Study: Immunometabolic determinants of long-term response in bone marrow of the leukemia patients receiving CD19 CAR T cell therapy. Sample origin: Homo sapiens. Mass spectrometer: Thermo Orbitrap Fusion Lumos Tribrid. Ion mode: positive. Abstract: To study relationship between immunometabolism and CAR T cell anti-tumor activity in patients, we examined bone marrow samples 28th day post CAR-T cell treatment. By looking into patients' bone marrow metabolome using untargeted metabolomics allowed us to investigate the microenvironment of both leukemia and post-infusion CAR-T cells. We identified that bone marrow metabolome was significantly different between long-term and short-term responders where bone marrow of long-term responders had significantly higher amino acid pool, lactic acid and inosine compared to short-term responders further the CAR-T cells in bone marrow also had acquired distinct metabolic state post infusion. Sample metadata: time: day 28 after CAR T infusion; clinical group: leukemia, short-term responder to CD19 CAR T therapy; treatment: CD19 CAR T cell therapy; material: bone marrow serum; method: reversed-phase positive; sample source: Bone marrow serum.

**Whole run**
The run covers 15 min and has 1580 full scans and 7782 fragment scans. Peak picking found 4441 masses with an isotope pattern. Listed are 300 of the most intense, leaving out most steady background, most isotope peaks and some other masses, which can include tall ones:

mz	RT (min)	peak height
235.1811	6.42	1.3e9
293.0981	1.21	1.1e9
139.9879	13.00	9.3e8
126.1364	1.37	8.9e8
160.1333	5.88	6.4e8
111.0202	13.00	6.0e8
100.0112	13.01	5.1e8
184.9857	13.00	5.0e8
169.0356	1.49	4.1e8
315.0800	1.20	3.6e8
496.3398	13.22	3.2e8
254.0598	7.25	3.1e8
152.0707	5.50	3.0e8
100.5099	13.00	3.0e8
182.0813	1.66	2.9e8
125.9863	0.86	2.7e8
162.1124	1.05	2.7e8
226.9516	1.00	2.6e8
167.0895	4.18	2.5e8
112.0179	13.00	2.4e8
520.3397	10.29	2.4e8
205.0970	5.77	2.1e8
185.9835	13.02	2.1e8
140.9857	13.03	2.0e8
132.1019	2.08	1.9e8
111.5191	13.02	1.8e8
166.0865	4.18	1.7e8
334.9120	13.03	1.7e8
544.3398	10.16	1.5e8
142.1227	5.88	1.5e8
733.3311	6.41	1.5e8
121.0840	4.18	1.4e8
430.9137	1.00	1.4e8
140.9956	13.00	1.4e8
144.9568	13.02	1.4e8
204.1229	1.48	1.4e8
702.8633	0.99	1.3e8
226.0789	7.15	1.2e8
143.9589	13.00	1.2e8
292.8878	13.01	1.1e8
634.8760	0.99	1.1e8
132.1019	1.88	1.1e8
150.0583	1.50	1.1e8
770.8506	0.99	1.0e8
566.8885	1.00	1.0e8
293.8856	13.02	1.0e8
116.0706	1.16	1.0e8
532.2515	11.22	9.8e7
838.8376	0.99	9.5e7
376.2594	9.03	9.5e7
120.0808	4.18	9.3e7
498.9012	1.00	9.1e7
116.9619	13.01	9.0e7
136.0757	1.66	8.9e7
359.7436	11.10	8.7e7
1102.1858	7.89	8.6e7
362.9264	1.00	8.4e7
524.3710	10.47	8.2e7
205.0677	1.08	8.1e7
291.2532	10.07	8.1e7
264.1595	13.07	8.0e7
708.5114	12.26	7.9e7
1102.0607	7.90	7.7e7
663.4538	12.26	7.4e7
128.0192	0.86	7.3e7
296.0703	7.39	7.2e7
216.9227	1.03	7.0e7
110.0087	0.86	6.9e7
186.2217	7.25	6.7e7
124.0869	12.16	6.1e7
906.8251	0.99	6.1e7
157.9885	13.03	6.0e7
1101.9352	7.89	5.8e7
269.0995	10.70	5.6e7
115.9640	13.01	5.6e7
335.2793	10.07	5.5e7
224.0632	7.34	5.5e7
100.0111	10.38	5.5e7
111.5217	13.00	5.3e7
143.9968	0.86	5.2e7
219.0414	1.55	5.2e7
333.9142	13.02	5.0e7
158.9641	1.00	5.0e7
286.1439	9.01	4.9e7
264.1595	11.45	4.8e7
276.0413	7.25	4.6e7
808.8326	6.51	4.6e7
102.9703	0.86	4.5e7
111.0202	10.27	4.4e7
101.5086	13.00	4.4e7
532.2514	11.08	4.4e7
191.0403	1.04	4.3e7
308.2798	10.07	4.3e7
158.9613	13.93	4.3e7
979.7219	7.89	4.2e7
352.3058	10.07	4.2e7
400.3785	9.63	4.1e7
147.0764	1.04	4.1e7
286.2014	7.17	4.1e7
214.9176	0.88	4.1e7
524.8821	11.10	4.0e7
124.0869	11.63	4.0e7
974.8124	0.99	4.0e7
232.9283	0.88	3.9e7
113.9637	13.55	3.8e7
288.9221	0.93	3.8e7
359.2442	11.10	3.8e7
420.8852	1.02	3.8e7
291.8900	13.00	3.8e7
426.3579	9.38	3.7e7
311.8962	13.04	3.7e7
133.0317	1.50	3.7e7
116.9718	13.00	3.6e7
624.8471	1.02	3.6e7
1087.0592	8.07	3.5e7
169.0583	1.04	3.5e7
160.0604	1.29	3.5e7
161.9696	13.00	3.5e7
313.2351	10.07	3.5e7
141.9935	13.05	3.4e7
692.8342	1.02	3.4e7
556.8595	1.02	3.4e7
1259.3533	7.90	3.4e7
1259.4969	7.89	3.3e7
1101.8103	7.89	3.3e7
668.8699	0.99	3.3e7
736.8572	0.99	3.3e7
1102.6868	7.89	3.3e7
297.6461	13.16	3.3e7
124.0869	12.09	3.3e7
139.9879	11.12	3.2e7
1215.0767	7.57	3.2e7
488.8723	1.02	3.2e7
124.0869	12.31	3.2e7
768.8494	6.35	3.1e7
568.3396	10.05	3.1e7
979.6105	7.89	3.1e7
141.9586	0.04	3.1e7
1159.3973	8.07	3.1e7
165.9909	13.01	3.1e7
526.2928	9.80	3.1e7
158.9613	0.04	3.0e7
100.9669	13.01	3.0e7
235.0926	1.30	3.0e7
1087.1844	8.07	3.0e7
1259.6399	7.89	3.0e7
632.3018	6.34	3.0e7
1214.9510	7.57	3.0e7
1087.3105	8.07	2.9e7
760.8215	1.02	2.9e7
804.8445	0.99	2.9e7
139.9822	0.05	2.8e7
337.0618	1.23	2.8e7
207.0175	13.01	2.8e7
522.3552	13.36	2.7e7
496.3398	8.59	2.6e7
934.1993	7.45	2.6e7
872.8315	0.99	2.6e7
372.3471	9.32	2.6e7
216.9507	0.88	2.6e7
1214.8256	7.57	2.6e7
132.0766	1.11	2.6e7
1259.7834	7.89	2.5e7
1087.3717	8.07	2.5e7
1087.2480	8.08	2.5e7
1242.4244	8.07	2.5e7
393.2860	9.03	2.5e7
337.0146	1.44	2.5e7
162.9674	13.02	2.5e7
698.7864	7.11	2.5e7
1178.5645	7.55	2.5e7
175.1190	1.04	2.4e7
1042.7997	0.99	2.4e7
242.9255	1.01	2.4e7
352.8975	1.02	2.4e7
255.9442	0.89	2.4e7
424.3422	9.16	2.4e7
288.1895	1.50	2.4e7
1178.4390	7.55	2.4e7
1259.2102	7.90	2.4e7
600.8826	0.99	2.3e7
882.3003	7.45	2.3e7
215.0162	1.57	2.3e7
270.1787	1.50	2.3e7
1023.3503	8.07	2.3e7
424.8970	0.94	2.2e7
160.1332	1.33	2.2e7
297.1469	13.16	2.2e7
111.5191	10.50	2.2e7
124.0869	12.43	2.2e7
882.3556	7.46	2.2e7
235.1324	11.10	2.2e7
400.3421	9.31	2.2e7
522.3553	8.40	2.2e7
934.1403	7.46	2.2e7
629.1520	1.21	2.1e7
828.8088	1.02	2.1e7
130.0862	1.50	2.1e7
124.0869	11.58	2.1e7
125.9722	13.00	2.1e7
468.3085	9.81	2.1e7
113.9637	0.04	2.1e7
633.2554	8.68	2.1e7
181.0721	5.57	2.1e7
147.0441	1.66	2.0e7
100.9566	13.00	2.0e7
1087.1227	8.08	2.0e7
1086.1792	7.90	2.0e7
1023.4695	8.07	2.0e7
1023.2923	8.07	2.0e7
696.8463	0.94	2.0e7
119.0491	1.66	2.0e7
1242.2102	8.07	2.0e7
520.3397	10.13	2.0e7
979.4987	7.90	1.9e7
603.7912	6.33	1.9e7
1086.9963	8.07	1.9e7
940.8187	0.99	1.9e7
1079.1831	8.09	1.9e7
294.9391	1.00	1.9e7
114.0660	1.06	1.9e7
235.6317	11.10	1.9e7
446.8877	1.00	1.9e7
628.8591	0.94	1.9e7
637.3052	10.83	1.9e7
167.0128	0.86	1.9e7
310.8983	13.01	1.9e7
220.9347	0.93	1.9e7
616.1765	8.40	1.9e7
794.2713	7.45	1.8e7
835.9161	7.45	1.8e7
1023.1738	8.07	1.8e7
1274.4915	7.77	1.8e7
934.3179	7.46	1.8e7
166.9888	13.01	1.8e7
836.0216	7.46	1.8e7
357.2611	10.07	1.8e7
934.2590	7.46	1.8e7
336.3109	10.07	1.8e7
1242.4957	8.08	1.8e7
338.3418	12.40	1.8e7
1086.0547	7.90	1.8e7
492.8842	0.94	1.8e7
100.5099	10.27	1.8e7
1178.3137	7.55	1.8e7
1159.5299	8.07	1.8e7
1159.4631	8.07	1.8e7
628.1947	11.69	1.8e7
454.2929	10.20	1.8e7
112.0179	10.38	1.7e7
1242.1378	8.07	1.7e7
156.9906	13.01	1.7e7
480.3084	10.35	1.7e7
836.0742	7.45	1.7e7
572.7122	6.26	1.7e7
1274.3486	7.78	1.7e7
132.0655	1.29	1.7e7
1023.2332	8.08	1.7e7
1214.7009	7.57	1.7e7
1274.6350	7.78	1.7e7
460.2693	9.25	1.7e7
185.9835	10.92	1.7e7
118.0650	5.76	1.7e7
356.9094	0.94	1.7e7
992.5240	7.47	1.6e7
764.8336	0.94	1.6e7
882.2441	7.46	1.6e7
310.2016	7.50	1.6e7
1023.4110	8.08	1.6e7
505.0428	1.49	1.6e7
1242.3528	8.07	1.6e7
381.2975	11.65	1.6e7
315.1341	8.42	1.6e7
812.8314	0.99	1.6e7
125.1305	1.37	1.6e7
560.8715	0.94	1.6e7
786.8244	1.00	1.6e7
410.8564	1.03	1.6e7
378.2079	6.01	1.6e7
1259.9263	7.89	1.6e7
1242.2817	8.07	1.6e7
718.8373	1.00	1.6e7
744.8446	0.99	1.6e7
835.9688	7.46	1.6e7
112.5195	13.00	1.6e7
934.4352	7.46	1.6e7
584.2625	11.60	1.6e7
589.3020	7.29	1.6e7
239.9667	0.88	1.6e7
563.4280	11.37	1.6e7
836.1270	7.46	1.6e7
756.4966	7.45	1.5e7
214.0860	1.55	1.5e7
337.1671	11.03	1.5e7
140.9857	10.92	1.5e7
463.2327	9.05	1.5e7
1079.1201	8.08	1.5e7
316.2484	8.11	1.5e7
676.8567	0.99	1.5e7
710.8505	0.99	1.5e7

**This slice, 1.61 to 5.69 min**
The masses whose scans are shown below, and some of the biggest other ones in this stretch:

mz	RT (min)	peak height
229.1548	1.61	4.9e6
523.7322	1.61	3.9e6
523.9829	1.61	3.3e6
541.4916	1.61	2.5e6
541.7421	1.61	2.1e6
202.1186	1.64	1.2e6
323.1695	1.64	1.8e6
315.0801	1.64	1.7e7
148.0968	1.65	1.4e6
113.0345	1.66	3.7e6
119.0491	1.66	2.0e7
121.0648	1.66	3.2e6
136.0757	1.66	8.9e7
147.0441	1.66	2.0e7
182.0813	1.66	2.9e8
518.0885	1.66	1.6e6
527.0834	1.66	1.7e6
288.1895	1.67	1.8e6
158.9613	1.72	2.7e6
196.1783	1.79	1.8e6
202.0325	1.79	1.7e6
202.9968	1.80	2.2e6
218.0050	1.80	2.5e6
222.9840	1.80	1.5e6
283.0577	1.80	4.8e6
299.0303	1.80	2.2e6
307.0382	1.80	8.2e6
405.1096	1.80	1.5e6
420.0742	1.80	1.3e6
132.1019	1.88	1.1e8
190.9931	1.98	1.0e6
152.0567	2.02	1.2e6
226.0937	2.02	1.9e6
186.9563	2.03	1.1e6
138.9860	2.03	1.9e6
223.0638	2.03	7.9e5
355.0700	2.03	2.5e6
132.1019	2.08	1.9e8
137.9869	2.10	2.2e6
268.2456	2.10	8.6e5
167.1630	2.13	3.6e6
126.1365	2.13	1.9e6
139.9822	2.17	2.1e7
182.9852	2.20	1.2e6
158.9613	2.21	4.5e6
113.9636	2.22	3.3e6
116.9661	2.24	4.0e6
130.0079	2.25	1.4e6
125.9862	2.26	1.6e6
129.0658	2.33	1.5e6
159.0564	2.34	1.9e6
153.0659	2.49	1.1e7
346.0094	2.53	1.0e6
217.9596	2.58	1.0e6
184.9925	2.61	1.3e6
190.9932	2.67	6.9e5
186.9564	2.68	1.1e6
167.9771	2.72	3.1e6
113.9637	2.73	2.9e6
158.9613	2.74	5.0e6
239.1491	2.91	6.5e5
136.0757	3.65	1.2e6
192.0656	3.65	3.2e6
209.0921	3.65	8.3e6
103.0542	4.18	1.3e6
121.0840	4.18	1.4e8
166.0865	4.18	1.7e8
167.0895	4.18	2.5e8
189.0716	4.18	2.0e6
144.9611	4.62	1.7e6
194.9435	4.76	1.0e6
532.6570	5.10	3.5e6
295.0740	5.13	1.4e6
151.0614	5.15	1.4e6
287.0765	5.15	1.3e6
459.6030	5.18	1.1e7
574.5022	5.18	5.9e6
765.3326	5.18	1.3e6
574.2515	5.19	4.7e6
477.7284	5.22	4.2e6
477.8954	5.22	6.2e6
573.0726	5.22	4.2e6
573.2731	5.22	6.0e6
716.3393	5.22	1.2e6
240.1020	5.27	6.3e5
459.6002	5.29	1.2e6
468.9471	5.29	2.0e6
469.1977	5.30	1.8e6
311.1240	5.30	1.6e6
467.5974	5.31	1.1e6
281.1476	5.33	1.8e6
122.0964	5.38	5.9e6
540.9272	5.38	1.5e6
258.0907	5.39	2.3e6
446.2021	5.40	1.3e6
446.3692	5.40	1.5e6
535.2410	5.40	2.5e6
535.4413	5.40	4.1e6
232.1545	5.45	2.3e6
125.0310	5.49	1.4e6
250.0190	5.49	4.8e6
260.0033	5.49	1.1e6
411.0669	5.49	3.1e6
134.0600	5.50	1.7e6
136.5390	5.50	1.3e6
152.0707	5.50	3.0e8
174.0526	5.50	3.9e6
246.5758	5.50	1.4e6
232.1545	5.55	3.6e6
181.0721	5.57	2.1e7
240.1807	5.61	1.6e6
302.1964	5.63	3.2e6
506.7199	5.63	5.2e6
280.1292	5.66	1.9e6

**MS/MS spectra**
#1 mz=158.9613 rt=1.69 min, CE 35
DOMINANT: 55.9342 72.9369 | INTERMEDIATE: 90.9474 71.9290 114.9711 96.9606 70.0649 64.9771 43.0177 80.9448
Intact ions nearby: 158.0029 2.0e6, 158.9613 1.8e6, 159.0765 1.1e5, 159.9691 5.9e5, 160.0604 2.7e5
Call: Likely salt cluster ion.

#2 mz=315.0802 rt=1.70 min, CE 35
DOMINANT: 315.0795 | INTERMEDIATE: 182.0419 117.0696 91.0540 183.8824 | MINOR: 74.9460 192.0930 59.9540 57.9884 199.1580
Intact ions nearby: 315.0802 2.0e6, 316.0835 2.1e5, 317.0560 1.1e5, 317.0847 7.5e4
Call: [M+Na]+ of C10H16N2O8; best candidate, uncertain: EDTA, O=C(O)CN(CCN(CC(=O)O)CC(=O)O)CC(=O)O. This scan alone may not settle the call.
Fragment ions:
- 91.0540 = C7H7+
- 117.0696 = C9H9+
- 182.0419 = C6H9NNaO4+
- 315.0795 = precursor
Structure candidates for C10H16N2O8 [M+Na]+, most likely first:
- 58% EDTA, O=C(O)CN(CCN(CC(=O)O)CC(=O)O)CC(=O)O
- 42% none of these

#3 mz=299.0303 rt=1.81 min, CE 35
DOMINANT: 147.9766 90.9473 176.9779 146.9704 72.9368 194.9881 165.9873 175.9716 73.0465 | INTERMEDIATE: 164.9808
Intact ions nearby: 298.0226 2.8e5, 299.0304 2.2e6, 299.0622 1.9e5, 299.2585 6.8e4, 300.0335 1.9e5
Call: No annotation.

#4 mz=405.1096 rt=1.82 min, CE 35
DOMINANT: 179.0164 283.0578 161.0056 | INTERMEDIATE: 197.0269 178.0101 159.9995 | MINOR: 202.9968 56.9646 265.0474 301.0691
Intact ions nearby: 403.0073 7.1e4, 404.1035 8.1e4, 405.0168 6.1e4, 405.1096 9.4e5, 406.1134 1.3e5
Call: Candidate ion formulas, none certain: C12H26N2O9PS+, score 0.26.

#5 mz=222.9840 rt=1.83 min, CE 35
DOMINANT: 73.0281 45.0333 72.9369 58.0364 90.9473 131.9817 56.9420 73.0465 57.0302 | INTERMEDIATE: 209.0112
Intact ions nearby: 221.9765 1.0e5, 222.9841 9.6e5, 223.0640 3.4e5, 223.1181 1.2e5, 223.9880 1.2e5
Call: No annotation.

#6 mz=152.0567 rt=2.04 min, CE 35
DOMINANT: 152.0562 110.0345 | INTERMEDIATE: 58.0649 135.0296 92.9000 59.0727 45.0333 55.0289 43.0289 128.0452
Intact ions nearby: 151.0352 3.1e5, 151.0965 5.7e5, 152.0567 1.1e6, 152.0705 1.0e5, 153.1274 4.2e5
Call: Composition C5H6N5O+; not identified further. Possibly formed in the source.

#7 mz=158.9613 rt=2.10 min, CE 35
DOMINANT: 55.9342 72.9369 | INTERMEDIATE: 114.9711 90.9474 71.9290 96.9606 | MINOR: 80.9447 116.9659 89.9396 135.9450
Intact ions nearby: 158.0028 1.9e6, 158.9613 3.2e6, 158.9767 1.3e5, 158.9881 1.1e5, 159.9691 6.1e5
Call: Likely salt cluster ion.

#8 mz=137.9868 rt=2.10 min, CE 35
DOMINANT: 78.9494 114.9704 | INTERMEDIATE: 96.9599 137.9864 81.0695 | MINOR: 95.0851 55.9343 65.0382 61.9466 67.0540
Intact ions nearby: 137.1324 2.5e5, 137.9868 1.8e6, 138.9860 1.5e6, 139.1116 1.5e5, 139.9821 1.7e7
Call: Not annotated.

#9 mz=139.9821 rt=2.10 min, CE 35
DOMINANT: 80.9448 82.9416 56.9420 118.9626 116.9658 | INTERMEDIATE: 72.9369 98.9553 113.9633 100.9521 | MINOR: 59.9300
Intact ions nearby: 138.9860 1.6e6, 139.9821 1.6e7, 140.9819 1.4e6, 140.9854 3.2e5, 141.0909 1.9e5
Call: Likely inorganic or metal-containing ion.

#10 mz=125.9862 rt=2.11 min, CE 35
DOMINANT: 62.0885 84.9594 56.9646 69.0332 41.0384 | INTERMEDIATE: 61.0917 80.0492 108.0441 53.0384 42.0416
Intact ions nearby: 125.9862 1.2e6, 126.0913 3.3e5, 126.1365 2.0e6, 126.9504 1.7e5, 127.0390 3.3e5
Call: Unknown. The spectrum may be mixed.

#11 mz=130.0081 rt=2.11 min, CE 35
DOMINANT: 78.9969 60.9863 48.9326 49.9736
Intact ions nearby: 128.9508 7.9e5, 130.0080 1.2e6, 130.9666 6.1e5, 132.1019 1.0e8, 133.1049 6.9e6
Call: Likely inorganic or metal-containing ion.

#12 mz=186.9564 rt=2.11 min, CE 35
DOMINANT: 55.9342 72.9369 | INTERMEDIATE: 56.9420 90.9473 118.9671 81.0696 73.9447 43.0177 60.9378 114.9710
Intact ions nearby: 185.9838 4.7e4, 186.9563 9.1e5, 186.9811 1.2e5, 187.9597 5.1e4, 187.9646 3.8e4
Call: Likely inorganic or metal-containing ion.

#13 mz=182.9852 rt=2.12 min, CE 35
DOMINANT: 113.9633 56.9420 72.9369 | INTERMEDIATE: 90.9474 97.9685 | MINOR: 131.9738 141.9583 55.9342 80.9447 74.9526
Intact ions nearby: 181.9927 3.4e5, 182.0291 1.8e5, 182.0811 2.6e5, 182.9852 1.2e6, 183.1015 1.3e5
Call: Likely inorganic or metal-containing ion.

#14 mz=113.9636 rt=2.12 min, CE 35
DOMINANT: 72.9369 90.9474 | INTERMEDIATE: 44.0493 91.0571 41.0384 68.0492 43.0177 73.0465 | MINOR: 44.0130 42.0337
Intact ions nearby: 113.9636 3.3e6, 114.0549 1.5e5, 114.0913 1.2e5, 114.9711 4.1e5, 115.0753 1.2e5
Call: No confident match or formula.

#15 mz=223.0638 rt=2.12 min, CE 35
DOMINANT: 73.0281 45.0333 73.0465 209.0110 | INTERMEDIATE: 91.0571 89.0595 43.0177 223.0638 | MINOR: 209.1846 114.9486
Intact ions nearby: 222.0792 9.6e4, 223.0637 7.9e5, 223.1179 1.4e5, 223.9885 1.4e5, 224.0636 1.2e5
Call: Fragments with one fitting formula: 89.0595 C4H9O2+, 73.0281 C3H5O2+, 45.0333 C2H5O+, 43.0177 C2H3O+.

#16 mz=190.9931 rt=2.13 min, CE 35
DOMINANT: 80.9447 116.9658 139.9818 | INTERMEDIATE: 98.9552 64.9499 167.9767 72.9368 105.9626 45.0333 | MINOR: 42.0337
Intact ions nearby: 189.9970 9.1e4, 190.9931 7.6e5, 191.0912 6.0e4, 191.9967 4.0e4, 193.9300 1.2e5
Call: Likely inorganic or metal-containing ion.

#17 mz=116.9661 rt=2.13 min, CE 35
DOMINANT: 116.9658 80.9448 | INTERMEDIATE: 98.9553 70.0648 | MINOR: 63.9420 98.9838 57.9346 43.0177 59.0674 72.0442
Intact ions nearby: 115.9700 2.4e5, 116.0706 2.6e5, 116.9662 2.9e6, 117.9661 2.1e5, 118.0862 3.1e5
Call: Likely inorganic or metal-containing ion.

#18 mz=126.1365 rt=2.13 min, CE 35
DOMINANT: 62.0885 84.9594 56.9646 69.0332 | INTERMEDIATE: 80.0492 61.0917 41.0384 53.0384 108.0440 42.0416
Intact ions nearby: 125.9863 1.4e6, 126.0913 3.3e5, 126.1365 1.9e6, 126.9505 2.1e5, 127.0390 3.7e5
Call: Not annotated.

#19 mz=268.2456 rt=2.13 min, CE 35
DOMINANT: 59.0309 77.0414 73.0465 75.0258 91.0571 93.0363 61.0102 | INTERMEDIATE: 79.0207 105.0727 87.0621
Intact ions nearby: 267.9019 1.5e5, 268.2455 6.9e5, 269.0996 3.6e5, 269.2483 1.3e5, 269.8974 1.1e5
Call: Unknown.

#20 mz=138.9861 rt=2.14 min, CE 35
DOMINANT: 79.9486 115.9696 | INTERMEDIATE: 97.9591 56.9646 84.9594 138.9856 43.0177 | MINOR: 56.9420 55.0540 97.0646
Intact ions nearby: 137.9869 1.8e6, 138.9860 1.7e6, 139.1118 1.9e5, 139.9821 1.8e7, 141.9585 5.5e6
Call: Likely inorganic or metal-containing ion.

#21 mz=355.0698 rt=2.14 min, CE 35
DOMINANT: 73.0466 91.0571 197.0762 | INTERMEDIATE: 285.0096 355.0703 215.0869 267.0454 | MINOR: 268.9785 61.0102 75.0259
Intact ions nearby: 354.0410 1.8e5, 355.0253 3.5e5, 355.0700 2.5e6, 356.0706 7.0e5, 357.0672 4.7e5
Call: Likely siloxane background ion.

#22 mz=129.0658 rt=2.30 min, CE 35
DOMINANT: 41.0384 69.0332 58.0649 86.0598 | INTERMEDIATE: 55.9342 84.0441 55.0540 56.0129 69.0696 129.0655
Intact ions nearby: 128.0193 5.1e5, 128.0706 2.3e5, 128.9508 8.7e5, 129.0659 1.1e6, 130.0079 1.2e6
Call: C5H8N2O2, [M+H]+: 5,6-dihydro thymine or an isomer (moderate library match). CC1CN=C(O)N=C1O.
Fragment ions:
- 41.0384 = C3H5+ (loss of C2H4N2O2)
- 56.0129 = C2H2NO+ (loss of C3H7NO)
- 58.0649 = C3H8N+ (loss of C2HNO2)
- 69.0332 = C4H5O+ (loss of CH4N2O)
- 84.0441 = C4H6NO+ (loss of CH3NO)
- 86.0598 = C4H8NO+ (loss of HNCO)
- 129.0655 = precursor

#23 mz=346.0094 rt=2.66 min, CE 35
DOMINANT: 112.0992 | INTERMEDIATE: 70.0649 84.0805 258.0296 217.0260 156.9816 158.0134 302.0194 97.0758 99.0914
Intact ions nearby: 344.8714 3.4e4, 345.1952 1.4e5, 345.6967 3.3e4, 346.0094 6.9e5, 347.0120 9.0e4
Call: Likely metal adduct ion. This scan alone may not settle the call.

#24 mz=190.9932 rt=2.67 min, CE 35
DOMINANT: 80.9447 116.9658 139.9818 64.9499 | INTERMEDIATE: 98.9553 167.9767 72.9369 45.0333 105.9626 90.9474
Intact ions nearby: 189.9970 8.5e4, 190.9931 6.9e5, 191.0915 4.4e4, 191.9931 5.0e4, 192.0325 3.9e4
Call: Likely inorganic or metal-containing ion.

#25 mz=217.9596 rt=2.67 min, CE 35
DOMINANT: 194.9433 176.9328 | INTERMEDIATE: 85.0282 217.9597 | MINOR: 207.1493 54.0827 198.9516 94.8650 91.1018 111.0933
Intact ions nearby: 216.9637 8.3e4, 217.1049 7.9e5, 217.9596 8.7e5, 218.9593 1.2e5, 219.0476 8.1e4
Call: Probably not a sample metabolite as such: salt cluster ion, C4H7NO3NaK2+.

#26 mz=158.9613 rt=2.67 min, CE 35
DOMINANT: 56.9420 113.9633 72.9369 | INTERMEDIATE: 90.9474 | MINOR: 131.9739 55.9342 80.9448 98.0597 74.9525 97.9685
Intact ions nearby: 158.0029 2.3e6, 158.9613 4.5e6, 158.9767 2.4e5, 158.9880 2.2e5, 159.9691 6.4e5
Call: Likely salt cluster ion.

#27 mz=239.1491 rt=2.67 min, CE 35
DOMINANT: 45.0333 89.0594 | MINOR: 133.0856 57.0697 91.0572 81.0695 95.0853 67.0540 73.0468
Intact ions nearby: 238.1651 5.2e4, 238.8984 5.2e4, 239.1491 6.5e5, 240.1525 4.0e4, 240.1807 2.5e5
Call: Likely pentaethylene glycol, OCCOCCOCCOCCOCCO or a close isomer (C10H22O6, [M+H]+).
Fragment ions:
- 45.0333 = C2H5O+
- 57.0697 = C4H9+
- 89.0594 = C4H9O2+
- 133.0856 = C6H13O3+
Structure candidates for C10H22O6 [M+H]+, most likely first:
- 32% pentaethylene glycol, OCCOCCOCCOCCOCCO
- 68% none of these

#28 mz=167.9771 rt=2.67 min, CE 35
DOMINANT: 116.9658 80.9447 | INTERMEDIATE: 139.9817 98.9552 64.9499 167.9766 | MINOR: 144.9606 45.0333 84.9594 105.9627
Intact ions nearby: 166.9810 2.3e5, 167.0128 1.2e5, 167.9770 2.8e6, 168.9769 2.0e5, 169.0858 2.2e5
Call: Likely inorganic or metal-containing ion.

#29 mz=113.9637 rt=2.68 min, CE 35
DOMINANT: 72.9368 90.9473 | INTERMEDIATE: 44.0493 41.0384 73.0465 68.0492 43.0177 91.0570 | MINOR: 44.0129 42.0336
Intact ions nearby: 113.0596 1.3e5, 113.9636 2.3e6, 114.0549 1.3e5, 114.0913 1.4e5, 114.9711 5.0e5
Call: Not annotated.

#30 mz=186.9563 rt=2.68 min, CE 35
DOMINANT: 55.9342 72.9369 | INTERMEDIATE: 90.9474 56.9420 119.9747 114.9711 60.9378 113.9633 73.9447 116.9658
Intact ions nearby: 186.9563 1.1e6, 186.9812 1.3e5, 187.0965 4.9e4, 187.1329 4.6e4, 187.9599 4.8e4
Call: Likely inorganic or metal-containing ion.

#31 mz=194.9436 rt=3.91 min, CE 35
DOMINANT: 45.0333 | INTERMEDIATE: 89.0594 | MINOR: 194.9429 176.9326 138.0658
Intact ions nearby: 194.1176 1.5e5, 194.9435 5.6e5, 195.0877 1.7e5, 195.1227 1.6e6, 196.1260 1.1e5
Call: Candidate ion formulas, none certain: C6H5Cl2OS+, score 0.10. The spectrum may be mixed.

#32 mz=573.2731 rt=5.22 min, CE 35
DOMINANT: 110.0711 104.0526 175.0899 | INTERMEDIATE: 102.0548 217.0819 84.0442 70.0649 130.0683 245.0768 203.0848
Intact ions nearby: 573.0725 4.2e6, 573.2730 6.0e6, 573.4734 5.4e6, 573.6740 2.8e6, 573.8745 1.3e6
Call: Fragments with one fitting formula: 110.0711 C5H8N3+, 102.0548 C4H8NO2+, 84.0442 C4H6NO+, 70.0649 C4H8N+. The spectrum may be mixed.

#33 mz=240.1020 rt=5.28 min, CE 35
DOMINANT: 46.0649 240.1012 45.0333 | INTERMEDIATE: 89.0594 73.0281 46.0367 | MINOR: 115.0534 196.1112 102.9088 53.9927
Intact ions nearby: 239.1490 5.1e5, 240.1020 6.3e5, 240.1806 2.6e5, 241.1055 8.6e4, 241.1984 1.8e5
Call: Formula C15H13NO2 ([M+H]+), rings plus double bonds: 10. No structure assigned.
Fragment ions:
- 45.0333 = C2H5O+
- 73.0281 = C3H5O2+
- 115.0534 = C9H7+
- 196.1112 = C14H14N+ (loss of CO2)
- 240.1012 = precursor

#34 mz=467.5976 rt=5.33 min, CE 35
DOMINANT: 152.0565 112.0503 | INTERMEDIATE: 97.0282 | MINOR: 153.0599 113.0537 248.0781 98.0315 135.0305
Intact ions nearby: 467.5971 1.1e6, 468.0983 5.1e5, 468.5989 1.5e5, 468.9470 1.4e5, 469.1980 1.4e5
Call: Fragments with one fitting formula: 112.0503 C4H6N3O+, 97.0282 C5H5O2+.

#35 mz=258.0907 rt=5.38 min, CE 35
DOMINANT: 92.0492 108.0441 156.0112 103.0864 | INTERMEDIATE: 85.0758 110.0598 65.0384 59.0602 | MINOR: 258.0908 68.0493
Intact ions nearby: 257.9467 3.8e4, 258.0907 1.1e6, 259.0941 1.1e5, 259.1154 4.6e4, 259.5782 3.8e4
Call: Ion C10H16N3O3S+, likely [M+H]+ of C10H15N3O3S; structure open.
Fragment ions:
- 59.0602 = C2H7N2+
- 65.0384 = C5H5+
- 85.0758 = C4H9N2+
- 92.0492 = C6H6N+
- 103.0864 = C4H11N2O+
- 108.0441 = C6H6NO+
- 110.0598 = C6H8NO+
- 156.0112 = C6H6NO2S+
- 258.0908 = precursor

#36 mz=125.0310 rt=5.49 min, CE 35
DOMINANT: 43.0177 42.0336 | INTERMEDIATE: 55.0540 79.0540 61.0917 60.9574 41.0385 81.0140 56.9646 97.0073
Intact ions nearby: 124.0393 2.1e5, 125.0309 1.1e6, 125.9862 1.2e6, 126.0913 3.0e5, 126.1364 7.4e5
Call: Fragments with one fitting formula: 79.0540 C6H7+, 43.0177 C2H3O+, 42.0336 C2H4N+.

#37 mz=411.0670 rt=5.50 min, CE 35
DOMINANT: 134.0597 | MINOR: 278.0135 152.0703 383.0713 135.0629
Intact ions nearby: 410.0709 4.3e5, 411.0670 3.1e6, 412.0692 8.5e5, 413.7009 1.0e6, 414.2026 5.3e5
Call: Formula only (level 4): ion C16H15N2O11+; adduct uncertain.
Fragment ions:
- 134.0597 = C8H8NO+
- 278.0135 = C8H8NO10+

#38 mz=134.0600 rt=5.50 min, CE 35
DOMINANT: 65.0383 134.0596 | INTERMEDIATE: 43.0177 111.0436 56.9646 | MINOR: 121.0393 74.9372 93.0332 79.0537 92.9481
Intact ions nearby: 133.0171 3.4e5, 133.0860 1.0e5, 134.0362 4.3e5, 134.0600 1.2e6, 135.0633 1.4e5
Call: Appears at about the same time as scan 37, which has this ion among its fragments, so it may be a piece broken off in the ion source. From this scan alone: Composition C8H8NO+; not identified further.
Fragment ions:
- 43.0177 = C2H3O+ (loss of C6H5N)
- 65.0383 = C5H5+ (loss of C3H3NO)
- 93.0332 = C6H5O+ (loss of C2H3N)
- 134.0596 = precursor

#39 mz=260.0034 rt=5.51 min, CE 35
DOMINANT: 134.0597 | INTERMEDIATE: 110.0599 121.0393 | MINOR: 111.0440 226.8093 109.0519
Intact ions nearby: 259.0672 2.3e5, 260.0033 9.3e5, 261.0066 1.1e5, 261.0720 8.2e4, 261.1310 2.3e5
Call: No confident match or formula.

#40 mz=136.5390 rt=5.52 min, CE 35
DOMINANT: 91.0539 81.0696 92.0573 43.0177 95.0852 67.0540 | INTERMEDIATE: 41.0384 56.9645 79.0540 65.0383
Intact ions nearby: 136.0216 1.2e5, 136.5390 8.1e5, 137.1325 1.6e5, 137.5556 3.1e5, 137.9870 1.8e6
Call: No annotation. The spectrum may be mixed.

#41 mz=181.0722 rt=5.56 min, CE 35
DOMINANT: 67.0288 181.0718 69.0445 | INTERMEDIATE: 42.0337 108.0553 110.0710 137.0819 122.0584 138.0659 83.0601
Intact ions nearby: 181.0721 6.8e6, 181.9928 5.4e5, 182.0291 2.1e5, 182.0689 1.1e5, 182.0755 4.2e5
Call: C7H8N4O2, seen as [M+H]+. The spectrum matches Theobromine, Cn1cnc2c1c(=O)[nH]c(=O)n2C (MSI level 2).
Fragment ions:
- 42.0337 = C2H4N+
- 67.0288 = C3H3N2+
- 69.0445 = C3H5N2+
- 83.0601 = C4H7N2+ (loss of C3H2N2O2)
- 108.0553 = C5H6N3+ (loss of C2H3NO2)
- 110.0710 = C5H8N3+ (loss of C2HNO2)
- 122.0584 = C5H6N4+•
- 137.0819 = C6H9N4+ (loss of CO2)
- 138.0659 = C6H8N3O+ (loss of HNCO)
- 181.0718 = precursor

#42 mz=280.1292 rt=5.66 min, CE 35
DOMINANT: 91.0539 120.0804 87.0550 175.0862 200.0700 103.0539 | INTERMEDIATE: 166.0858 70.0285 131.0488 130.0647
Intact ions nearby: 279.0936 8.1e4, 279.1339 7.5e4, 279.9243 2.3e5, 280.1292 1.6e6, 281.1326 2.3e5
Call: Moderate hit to asparaginyl-phenylalanine, NC(=O)CC(N)C(=O)NC(Cc1ccccc1)C(=O)O; C13H17N3O4 as [M+H]+. The formula is firmer than the structure.
Fragment ions:
- 70.0285 = C3H4NO+
- 87.0550 = C3H7N2O+
- 91.0539 = C7H7+
- 103.0539 = C8H7+
- 120.0804 = C8H10N+
- 130.0647 = C9H8N+
- 131.0488 = C9H7O+
- 166.0858 = C9H12NO2+
- 175.0862 = C10H11N2O+
- 200.0700 = C12H10NO2+

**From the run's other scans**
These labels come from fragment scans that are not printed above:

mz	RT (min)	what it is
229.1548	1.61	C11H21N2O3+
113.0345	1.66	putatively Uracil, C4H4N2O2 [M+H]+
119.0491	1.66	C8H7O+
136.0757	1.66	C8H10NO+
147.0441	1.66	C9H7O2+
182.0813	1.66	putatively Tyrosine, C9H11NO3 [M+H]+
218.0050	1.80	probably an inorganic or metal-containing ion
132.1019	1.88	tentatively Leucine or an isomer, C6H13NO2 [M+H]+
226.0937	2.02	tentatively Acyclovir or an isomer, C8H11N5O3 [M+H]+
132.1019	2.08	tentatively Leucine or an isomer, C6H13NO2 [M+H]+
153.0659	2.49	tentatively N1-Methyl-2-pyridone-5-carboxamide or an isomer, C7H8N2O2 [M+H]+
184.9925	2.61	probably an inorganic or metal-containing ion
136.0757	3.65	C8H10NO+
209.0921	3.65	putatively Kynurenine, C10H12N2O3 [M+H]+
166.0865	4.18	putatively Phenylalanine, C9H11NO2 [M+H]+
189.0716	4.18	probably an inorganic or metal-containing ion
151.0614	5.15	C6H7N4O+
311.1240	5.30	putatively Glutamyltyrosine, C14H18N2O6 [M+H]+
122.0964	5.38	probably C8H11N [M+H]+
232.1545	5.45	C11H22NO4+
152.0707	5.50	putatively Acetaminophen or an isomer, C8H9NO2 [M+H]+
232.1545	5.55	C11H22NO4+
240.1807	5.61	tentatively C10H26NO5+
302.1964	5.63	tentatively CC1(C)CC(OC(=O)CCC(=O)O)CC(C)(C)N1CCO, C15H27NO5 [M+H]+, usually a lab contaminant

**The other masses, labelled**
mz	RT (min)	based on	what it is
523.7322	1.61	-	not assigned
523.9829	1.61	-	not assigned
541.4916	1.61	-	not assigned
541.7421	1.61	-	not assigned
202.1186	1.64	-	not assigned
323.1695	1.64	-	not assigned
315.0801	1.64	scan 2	tentatively EDTA, C10H16N2O8 [M+Na]+, usually a lab contaminant
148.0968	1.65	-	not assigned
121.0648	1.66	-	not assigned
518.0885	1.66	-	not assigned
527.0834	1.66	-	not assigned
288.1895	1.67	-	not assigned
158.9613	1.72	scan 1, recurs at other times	probably a salt cluster ion (perhaps background, or a peak's tail)
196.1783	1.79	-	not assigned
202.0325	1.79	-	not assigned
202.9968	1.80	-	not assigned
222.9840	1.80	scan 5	not assigned
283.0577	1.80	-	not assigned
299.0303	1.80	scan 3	not assigned
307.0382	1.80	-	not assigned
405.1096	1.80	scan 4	not assigned
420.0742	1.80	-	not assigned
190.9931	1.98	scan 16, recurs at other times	probably an inorganic or metal-containing ion (perhaps background, or a peak's tail)
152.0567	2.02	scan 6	probably C5H6N5O+
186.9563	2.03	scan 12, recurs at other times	probably an inorganic or metal-containing ion (perhaps background, or a peak's tail)
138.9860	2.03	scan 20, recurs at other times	probably an inorganic or metal-containing ion (perhaps background, or a peak's tail)
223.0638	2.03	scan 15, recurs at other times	not assigned (perhaps background, or a peak's tail)
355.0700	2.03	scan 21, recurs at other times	probably a siloxane background ion (perhaps background, or a peak's tail)
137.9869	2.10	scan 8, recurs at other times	not assigned (perhaps background, or a peak's tail)
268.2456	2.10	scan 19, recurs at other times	not assigned (perhaps background, or a peak's tail)
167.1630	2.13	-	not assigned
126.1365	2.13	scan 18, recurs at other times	not assigned (perhaps background, or a peak's tail)
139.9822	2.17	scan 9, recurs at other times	probably an inorganic or metal-containing ion (perhaps background, or a peak's tail)
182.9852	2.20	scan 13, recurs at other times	probably an inorganic or metal-containing ion (perhaps background, or a peak's tail)
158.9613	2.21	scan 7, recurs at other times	probably a salt cluster ion (perhaps background, or a peak's tail)
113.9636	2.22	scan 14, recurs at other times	not assigned (perhaps background, or a peak's tail)
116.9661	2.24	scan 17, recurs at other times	probably an inorganic or metal-containing ion (perhaps background, or a peak's tail)
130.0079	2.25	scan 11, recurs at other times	probably an inorganic or metal-containing ion (perhaps background, or a peak's tail)
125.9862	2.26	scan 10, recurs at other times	not assigned (perhaps background, or a peak's tail)
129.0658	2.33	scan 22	tentatively 5,6-dihydro thymine or an isomer, C5H8N2O2 [M+H]+
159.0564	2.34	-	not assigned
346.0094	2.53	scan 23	probably a metal adduct ion
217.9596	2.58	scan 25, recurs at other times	probably a salt cluster ion (perhaps background, or a peak's tail)
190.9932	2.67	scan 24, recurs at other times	probably an inorganic or metal-containing ion (perhaps background, or a peak's tail)
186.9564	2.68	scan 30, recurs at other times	probably an inorganic or metal-containing ion (perhaps background, or a peak's tail)
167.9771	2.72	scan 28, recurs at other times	probably an inorganic or metal-containing ion (perhaps background, or a peak's tail)
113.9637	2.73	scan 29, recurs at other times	not assigned (perhaps background, or a peak's tail)
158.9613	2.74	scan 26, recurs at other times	probably a salt cluster ion (perhaps background, or a peak's tail)
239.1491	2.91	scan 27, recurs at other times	likely pentaethylene glycol or an isomer, C10H22O6 [M+H]+, usually a lab contaminant (perhaps background, or a peak's tail)
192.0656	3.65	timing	probably [M+H-NH3]+ of the molecule that gives 209.0921 (putatively Kynurenine)
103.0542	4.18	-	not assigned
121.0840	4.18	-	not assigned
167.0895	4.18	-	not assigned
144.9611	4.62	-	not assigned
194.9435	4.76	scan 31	not assigned
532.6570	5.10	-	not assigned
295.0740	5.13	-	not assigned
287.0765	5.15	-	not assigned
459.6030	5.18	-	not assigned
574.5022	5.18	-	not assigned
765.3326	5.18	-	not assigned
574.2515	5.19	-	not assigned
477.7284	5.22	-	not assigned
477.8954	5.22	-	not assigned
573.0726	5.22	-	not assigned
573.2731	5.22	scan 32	not assigned
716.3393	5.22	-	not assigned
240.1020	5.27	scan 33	probably C15H13NO2 [M+H]+
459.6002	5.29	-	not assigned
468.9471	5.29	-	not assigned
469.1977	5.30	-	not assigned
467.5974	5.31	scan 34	not assigned
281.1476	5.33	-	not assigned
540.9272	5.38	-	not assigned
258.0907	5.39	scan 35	probably C10H15N3O3S [M+H]+
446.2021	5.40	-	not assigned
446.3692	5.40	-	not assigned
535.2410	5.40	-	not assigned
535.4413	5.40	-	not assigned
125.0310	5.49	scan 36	not assigned
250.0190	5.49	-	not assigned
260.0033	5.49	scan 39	not assigned
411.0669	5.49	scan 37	C16H15N2O11+
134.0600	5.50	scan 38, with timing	C8H8NO+, probably an in-source fragment of the molecule that gives 411.0669 (C16H15N2O11+)
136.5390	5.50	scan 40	not assigned
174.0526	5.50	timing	probably [M+Na]+ of the molecule that gives 152.0707 (putatively Acetaminophen or an isomer)
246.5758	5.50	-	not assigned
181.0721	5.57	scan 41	putatively Theobromine, C7H8N4O2 [M+H]+
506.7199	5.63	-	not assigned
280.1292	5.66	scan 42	tentatively asparaginyl-phenylalanine or an isomer, C13H17N3O4 [M+H]+

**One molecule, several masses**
- At 3.65 min, 2 masses probably come from one molecule, putatively Kynurenine (C10H12N2O3): 209.0921 [M+H]+ and 192.0656 [M+H-NH3]+.
- At 5.50 min, 2 masses probably come from one molecule, putatively Acetaminophen or an isomer (C8H9NO2): 152.0707 [M+H]+ and 174.0526 [M+Na]+.